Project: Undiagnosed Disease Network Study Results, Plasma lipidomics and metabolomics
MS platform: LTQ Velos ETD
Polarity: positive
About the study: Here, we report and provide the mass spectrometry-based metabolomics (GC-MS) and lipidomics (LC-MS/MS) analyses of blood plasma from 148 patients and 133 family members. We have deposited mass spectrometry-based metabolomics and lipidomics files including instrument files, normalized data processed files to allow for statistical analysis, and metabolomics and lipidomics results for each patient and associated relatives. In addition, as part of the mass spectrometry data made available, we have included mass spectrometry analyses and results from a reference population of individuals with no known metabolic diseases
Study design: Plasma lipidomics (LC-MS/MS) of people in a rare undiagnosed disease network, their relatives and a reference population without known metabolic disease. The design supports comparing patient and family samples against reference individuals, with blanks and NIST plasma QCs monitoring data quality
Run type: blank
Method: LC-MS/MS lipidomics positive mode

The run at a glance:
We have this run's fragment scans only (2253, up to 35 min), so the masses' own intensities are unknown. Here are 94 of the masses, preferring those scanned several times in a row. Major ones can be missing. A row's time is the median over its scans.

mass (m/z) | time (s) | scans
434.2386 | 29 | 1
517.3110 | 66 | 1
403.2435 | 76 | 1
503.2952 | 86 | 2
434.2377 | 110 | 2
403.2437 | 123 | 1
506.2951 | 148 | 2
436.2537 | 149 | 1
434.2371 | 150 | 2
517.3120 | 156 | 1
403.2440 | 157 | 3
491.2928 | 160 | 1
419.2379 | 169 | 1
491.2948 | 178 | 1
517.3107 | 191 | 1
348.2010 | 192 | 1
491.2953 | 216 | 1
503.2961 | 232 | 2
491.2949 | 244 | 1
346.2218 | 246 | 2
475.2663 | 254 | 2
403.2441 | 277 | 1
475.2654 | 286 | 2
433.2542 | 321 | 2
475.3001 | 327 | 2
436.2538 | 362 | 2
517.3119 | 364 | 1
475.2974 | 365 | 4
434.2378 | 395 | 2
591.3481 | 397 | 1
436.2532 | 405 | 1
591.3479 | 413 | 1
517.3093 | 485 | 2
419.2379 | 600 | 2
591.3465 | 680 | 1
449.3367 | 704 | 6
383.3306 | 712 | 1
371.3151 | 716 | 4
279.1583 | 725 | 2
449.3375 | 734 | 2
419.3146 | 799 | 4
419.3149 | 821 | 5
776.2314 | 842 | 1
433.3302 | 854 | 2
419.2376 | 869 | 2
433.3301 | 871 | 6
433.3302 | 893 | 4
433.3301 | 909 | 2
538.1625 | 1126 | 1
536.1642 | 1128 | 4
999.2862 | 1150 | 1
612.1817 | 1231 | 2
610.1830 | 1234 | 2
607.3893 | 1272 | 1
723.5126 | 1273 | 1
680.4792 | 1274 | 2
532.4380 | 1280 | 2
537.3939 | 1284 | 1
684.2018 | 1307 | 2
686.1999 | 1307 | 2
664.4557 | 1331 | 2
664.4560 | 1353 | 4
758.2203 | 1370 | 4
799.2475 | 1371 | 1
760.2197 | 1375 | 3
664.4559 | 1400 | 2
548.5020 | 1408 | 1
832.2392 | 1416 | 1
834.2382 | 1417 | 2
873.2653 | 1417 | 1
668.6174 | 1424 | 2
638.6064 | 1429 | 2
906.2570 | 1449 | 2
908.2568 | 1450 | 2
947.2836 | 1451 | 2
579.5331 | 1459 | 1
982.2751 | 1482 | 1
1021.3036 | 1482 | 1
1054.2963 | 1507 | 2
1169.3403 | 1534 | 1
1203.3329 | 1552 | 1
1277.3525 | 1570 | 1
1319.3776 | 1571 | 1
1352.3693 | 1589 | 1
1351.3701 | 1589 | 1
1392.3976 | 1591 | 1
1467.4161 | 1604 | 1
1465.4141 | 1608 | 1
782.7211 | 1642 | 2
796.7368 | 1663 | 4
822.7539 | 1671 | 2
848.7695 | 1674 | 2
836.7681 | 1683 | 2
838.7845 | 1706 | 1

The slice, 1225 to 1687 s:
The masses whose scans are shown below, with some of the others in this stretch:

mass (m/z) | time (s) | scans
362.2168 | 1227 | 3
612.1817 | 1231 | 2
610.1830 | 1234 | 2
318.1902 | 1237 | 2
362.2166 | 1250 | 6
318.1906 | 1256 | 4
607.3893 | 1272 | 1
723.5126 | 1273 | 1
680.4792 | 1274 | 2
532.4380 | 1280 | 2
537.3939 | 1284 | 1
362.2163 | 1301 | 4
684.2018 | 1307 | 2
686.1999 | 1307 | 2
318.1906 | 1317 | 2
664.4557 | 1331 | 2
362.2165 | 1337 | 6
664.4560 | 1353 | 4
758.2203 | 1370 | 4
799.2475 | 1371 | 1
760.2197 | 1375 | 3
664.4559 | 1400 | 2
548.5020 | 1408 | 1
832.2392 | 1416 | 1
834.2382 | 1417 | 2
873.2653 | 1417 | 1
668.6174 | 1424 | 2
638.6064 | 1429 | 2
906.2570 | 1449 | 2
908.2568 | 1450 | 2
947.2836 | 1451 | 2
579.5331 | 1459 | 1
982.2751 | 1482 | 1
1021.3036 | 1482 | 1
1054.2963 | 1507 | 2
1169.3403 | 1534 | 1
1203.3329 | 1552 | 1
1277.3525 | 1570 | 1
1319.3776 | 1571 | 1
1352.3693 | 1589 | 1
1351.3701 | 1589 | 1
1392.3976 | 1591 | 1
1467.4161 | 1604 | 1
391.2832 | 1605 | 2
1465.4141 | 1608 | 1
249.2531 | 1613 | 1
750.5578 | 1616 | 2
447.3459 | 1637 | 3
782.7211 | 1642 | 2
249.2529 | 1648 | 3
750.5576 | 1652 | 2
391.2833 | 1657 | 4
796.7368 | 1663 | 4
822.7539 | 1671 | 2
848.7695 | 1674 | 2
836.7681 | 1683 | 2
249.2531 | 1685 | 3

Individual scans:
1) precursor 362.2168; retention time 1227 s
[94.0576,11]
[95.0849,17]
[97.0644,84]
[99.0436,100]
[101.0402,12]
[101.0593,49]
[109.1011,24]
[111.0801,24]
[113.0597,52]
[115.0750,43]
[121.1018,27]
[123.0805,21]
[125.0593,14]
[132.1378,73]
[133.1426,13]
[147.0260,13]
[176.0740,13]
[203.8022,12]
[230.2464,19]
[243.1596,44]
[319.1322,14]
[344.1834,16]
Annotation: Ion formula C17H32NO7+; adduct and structure open. Estimated probability 0.97.
Assigned peaks:
344.1834: C17H28O7+•
243.1596: C13H23O4+
230.2464: C14H32NO+
125.0593: C7H9O2+
123.0805: C8H11O+
121.1018: C9H13+
115.0750: C6H11O2+
113.0597: C6H9O2+
111.0801: C7H11O+
109.1011: C8H13+
101.0593: C5H9O2+
99.0436: C5H7O2+
97.0644: C6H9O+
95.0849: C7H11+

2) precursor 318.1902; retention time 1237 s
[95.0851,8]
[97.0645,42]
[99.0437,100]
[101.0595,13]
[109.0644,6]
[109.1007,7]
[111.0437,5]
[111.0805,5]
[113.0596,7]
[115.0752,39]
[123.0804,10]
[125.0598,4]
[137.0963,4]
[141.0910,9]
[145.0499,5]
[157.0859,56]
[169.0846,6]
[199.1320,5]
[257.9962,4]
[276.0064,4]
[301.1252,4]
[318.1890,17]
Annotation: Ion formula C15H28NO6+; adduct and structure open. Estimated probability 0.98.
Assigned peaks:
318.1890: precursor
199.1320: C11H19O3+
157.0859: C8H13O3+
145.0499: C6H9O4+
141.0910: C8H13O2+
123.0804: C8H11O+
115.0752: C6H11O2+
113.0596: C6H9O2+
111.0805: C7H11O+
111.0437: C6H7O2+
109.1007: C8H13+
109.0644: C7H9O+
101.0595: C5H9O2+
99.0437: C5H7O2+
97.0645: C6H9O+
95.0851: C7H11+

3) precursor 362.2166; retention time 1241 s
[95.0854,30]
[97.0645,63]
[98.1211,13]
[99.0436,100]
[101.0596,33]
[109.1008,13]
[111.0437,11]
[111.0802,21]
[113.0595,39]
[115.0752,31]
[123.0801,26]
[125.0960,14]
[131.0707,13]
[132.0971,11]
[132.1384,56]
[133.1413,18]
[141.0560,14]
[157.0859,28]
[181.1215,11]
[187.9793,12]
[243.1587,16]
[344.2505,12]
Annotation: Ion formula C17H32NO7+; adduct and structure open. Estimated probability 0.97.
Assigned peaks:
243.1587: C13H23O4+
181.1215: C11H17O2+
157.0859: C8H13O3+
131.0707: C6H11O3+
125.0960: C8H13O+
123.0801: C8H11O+
115.0752: C6H11O2+
113.0595: C6H9O2+
111.0802: C7H11O+
111.0437: C6H7O2+
109.1008: C8H13+
101.0596: C5H9O2+
99.0436: C5H7O2+
97.0645: C6H9O+
95.0854: C7H11+

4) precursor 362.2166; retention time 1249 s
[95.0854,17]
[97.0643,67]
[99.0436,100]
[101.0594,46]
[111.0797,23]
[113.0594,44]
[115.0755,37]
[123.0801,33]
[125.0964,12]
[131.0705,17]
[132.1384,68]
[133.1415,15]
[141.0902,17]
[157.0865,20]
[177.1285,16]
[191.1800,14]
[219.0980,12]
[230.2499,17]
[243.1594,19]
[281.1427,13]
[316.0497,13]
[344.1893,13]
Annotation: Ion formula C17H32NO7+; adduct and structure open. Estimated probability 0.97.
Assigned peaks:
243.1594: C13H23O4+
191.1800: C14H23+
157.0865: C8H13O3+
141.0902: C8H13O2+
131.0705: C6H11O3+
125.0964: C8H13O+
123.0801: C8H11O+
115.0755: C6H11O2+
113.0594: C6H9O2+
111.0797: C7H11O+
101.0594: C5H9O2+
99.0436: C5H7O2+
97.0643: C6H9O+
95.0854: C7H11+

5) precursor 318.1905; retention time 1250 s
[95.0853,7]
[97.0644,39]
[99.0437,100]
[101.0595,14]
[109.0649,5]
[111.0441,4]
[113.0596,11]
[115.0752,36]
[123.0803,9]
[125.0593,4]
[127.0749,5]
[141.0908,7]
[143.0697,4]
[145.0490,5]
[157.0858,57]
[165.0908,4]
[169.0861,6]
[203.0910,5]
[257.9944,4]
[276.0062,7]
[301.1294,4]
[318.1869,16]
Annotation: Ion formula C15H28NO6+; adduct and structure open. Estimated probability 0.99.
Assigned peaks:
318.1869: precursor
203.0910: C9H15O5+
169.0861: C9H13O3+
157.0858: C8H13O3+
145.0490: C6H9O4+
143.0697: C7H11O3+
141.0908: C8H13O2+
127.0749: C7H11O2+
125.0593: C7H9O2+
123.0803: C8H11O+
115.0752: C6H11O2+
113.0596: C6H9O2+
111.0441: C6H7O2+
109.0649: C7H9O+
101.0595: C5H9O2+
99.0437: C5H7O2+
97.0644: C6H9O+
95.0853: C7H11+

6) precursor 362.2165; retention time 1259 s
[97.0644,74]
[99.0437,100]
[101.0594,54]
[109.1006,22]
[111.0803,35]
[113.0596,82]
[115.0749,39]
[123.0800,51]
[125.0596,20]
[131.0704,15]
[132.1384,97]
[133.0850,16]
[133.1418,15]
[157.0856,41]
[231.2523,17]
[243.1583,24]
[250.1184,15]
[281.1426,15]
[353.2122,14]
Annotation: Ion formula C17H32NO7+; adduct and structure open. Estimated probability 0.97.
Assigned peaks:
250.1184: C14H18O4+•
243.1583: C13H23O4+
157.0856: C8H13O3+
133.0850: C6H13O3+
131.0704: C6H11O3+
125.0596: C7H9O2+
123.0800: C8H11O+
115.0749: C6H11O2+
113.0596: C6H9O2+
111.0803: C7H11O+
109.1006: C8H13+
101.0594: C5H9O2+
99.0437: C5H7O2+
97.0644: C6H9O+

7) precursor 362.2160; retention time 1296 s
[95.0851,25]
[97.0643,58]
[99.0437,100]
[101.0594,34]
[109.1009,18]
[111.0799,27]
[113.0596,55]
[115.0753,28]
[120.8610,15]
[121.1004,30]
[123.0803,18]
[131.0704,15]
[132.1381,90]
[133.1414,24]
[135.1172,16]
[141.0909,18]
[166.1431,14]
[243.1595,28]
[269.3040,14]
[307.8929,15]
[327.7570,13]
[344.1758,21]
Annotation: Ion formula C17H32NO7+; adduct and structure open. Estimated probability 0.97.
Assigned peaks:
243.1595: C13H23O4+
141.0909: C8H13O2+
135.1172: C10H15+
131.0704: C6H11O3+
123.0803: C8H11O+
121.1004: C9H13+
115.0753: C6H11O2+
113.0596: C6H9O2+
111.0799: C7H11O+
109.1009: C8H13+
101.0594: C5H9O2+
99.0437: C5H7O2+
97.0643: C6H9O+
95.0851: C7H11+

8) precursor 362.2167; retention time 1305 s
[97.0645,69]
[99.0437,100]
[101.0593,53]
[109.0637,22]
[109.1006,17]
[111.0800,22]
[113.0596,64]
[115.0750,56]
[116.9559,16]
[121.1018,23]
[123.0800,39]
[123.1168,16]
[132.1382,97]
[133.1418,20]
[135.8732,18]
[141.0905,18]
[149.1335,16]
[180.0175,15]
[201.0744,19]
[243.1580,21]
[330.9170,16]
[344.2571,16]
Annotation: Ion formula C17H32NO7+; adduct and structure open. Estimated probability 0.97.
Assigned peaks:
243.1580: C13H23O4+
141.0905: C8H13O2+
123.1168: C9H15+
123.0800: C8H11O+
121.1018: C9H13+
115.0750: C6H11O2+
113.0596: C6H9O2+
111.0800: C7H11O+
109.1006: C8H13+
109.0637: C7H9O+
101.0593: C5H9O2+
99.0437: C5H7O2+
97.0645: C6H9O+

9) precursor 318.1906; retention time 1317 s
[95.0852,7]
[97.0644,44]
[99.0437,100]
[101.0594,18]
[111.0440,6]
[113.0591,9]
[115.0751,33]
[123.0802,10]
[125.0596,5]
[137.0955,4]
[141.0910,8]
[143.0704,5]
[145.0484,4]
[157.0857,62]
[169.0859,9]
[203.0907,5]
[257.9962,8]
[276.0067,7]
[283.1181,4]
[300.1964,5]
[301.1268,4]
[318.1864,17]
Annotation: Ion formula C15H28NO6+; adduct and structure open. Estimated probability 0.99.
Assigned peaks:
203.0907: C9H15O5+
169.0859: C9H13O3+
157.0857: C8H13O3+
143.0704: C7H11O3+
141.0910: C8H13O2+
137.0955: C9H13O+
125.0596: C7H9O2+
123.0802: C8H11O+
115.0751: C6H11O2+
113.0591: C6H9O2+
111.0440: C6H7O2+
101.0594: C5H9O2+
99.0437: C5H7O2+
97.0644: C6H9O+
95.0852: C7H11+

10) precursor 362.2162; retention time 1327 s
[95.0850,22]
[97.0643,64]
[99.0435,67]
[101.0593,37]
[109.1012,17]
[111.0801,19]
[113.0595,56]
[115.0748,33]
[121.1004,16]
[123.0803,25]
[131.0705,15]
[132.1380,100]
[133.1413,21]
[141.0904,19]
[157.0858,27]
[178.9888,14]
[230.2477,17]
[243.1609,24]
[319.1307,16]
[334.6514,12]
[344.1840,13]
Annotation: Ion formula C17H32NO7+; adduct and structure open. Estimated probability 0.97.
Assigned peaks:
344.1840: C17H28O7+•
243.1609: C16H21NO+•
230.2477: C14H32NO+
157.0858: C8H13O3+
141.0904: C8H13O2+
131.0705: C6H11O3+
123.0803: C8H11O+
121.1004: C9H13+
115.0748: C6H11O2+
113.0595: C6H9O2+
111.0801: C7H11O+
109.1012: C8H13+
101.0593: C5H9O2+
99.0435: C5H7O2+
97.0643: C6H9O+
95.0850: C7H11+

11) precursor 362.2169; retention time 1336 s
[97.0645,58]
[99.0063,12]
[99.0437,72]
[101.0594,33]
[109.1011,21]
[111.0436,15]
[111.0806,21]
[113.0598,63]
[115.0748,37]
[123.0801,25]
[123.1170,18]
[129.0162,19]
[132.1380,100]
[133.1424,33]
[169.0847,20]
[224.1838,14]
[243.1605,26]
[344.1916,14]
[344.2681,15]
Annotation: Ion formula C17H32NO7+; adduct and structure open. Estimated probability 0.97.
Assigned peaks:
243.1605: C16H21NO+•
169.0847: C9H13O3+
123.1170: C9H15+
123.0801: C8H11O+
115.0748: C6H11O2+
113.0598: C6H9O2+
111.0806: C7H11O+
111.0436: C6H7O2+
109.1011: C8H13+
101.0594: C5H9O2+
99.0437: C5H7O2+
97.0645: C6H9O+

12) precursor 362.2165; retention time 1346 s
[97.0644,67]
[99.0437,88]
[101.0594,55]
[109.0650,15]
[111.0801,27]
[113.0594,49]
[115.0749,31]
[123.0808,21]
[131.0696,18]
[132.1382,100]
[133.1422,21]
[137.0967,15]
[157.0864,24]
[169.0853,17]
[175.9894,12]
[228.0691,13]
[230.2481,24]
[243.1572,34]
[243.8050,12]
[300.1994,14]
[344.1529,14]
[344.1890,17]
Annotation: Ion formula C17H32NO7+; adduct and structure open. Estimated probability 0.97.
Assigned peaks:
230.2481: C14H32NO+
169.0853: C9H13O3+
157.0864: C8H13O3+
137.0967: C9H13O+
131.0696: C6H11O3+
123.0808: C8H11O+
115.0749: C6H11O2+
113.0594: C6H9O2+
111.0801: C7H11O+
109.0650: C7H9O+
101.0594: C5H9O2+
99.0437: C5H7O2+
97.0644: C6H9O+

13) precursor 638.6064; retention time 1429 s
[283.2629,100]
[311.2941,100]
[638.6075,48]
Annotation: Ion formula C40H80NO4+; adduct and structure open. Estimated probability 0.95.
Assigned peaks:
638.6075: precursor
311.2941: C20H39O2+
283.2629: C18H35O2+

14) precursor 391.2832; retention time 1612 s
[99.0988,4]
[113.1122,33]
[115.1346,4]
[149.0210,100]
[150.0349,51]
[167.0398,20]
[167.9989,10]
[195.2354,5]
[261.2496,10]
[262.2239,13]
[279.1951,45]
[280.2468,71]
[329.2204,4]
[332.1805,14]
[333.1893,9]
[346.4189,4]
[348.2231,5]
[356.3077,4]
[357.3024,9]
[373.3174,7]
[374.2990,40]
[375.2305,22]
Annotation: Ion formula probably C24H39O4+. Some main peaks are unassigned, so the spectrum may be mixed.

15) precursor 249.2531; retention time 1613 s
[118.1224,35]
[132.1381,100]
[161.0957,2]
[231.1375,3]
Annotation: Small ions: 132.1381 C7H18NO+, 118.1224 C6H16NO+. No formula scored well. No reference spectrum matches.

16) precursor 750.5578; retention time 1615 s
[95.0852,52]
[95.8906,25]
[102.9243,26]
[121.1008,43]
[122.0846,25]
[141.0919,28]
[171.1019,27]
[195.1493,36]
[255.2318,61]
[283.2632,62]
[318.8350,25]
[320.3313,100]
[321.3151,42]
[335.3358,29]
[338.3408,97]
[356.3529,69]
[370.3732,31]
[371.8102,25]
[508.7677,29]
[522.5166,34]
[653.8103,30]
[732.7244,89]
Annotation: Small ions: 171.1019 C9H15O3+, 121.1008 C9H13+, 95.0852 C7H11+. No formula scored well. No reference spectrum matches.

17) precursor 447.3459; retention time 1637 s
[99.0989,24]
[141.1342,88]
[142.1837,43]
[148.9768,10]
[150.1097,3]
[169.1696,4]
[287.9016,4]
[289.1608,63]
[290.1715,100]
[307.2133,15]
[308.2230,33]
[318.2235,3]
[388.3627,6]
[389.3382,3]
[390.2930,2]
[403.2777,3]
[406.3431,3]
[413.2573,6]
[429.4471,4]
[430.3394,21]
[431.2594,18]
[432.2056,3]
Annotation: Ion formula probably C28H47O4+. This scan alone may not settle the call. Some main peaks are unassigned, so the spectrum may be mixed.

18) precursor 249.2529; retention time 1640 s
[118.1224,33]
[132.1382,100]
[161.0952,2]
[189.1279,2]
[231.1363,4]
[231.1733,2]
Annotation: Small ions: 132.1382 C7H18NO+, 118.1224 C6H16NO+. No formula scored well. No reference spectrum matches.

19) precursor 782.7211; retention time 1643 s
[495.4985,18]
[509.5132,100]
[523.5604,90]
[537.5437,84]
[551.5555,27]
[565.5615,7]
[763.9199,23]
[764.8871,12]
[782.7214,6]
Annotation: Ion formula C48H96NO6+; adduct and structure open. This scan alone may not settle the call.

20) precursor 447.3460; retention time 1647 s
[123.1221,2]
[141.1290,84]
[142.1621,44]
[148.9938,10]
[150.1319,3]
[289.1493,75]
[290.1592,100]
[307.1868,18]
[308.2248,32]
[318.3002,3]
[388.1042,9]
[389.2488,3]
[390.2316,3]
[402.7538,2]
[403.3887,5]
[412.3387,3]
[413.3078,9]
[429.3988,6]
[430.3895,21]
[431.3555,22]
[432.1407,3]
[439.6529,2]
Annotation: Ion formula probably C28H47O4+. Some main peaks are unassigned, so the spectrum may be mixed.

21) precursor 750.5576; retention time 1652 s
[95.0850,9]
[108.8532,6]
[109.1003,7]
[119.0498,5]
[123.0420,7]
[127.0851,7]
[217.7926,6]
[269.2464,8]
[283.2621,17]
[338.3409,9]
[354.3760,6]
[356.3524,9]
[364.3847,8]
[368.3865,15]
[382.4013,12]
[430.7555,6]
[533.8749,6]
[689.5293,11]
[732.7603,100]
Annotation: Small ions: 109.1003 C8H13+, 95.0850 C7H11+. No formula scored well. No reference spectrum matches.

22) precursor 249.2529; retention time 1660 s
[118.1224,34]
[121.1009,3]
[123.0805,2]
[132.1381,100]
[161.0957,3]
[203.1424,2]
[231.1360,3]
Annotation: Small ions: 132.1381 C7H18NO+, 118.1224 C6H16NO+. No formula scored well. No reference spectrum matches.

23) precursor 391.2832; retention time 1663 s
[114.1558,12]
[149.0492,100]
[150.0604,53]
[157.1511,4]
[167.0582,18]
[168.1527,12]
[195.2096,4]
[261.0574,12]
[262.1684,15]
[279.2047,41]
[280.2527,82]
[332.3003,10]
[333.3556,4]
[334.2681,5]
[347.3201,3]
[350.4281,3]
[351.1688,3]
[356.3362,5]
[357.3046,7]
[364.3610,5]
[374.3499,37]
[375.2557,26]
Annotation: Ion formula probably C24H39O4+. This scan alone may not settle the call. Some main peaks are unassigned, so the spectrum may be mixed.

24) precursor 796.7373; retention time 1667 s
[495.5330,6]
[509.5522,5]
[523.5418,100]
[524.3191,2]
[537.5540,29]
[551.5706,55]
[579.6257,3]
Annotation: Ion formula probably C49H98NO6+.
Assigned peaks:
523.5418: C35H71O2+

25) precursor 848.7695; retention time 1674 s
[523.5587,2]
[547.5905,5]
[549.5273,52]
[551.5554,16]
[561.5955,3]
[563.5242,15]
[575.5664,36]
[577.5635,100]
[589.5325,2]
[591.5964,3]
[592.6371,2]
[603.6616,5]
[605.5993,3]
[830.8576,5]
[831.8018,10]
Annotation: Ion formula C53H102NO6+; adduct and structure open. This scan alone may not settle the call.

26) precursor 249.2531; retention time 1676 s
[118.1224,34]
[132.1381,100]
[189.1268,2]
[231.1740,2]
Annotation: Small ions: 132.1381 C7H18NO+, 118.1224 C6H16NO+. No formula scored well. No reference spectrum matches.

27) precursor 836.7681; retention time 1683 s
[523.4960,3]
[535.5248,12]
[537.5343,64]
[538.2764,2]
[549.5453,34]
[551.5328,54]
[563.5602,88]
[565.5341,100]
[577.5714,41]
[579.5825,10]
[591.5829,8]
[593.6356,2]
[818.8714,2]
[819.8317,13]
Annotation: Ion formula probably C52H102NO6+. This scan alone may not settle the call.

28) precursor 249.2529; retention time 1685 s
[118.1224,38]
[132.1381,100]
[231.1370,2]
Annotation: Small ions: 132.1381 C7H18NO+, 118.1224 C6H16NO+. No formula scored well. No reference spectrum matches.

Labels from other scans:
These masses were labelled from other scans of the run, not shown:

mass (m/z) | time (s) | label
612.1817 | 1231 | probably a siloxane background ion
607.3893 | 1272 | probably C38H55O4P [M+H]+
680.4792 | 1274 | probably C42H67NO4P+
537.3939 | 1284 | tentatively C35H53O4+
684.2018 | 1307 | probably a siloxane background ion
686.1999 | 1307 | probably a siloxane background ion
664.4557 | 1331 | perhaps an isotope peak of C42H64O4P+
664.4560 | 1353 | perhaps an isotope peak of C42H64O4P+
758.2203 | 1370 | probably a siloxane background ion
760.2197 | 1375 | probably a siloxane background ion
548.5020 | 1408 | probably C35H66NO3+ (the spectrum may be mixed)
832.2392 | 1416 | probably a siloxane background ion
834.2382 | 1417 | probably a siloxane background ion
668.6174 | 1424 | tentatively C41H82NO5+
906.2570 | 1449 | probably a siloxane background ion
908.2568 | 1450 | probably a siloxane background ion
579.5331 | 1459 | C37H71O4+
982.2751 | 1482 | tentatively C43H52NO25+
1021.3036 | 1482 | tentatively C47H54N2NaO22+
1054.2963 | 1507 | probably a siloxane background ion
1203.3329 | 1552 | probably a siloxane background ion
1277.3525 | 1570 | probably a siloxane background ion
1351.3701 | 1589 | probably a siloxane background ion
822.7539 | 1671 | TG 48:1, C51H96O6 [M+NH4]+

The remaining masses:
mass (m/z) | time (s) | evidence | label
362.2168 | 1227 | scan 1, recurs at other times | C17H32NO7+ (perhaps background, or a peak's tail)
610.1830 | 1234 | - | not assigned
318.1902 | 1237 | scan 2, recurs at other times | C15H28NO6+ (perhaps background, or a peak's tail)
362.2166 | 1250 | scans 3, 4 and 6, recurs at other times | C17H32NO7+ (perhaps background, or a peak's tail)
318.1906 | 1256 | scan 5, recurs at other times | C15H28NO6+ (perhaps background, or a peak's tail)
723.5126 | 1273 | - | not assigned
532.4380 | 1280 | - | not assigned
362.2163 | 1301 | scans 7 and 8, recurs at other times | C17H32NO7+ (perhaps background, or a peak's tail)
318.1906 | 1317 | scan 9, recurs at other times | C15H28NO6+ (perhaps background, or a peak's tail)
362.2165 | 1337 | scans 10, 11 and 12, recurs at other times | C17H32NO7+ (perhaps background, or a peak's tail)
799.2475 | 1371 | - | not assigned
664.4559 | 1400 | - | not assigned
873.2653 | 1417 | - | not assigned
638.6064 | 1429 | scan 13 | C40H80NO4+
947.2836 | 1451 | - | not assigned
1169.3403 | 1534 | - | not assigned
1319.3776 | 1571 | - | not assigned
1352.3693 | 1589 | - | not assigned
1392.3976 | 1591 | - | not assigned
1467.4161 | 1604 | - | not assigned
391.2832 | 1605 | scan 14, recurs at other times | tentatively C24H39O4+ (the spectrum may be mixed) (perhaps background, or a peak's tail)
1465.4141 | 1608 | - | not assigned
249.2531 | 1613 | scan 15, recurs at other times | not assigned (perhaps background, or a peak's tail)
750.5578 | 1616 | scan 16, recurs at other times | not assigned (perhaps background, or a peak's tail)
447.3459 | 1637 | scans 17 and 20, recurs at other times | tentatively C28H47O4+ (the spectrum may be mixed) (perhaps background, or a peak's tail)
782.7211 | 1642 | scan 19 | probably C48H96NO6+
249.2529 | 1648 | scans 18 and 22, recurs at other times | not assigned (perhaps background, or a peak's tail)
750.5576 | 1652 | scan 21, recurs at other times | not assigned (perhaps background, or a peak's tail)
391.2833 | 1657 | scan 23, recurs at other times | tentatively C24H39O4+ (the spectrum may be mixed) (perhaps background, or a peak's tail)
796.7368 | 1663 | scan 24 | tentatively C49H98NO6+
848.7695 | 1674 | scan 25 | probably C53H102NO6+
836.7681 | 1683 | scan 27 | tentatively C52H102NO6+
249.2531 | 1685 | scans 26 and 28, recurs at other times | not assigned (perhaps background, or a peak's tail)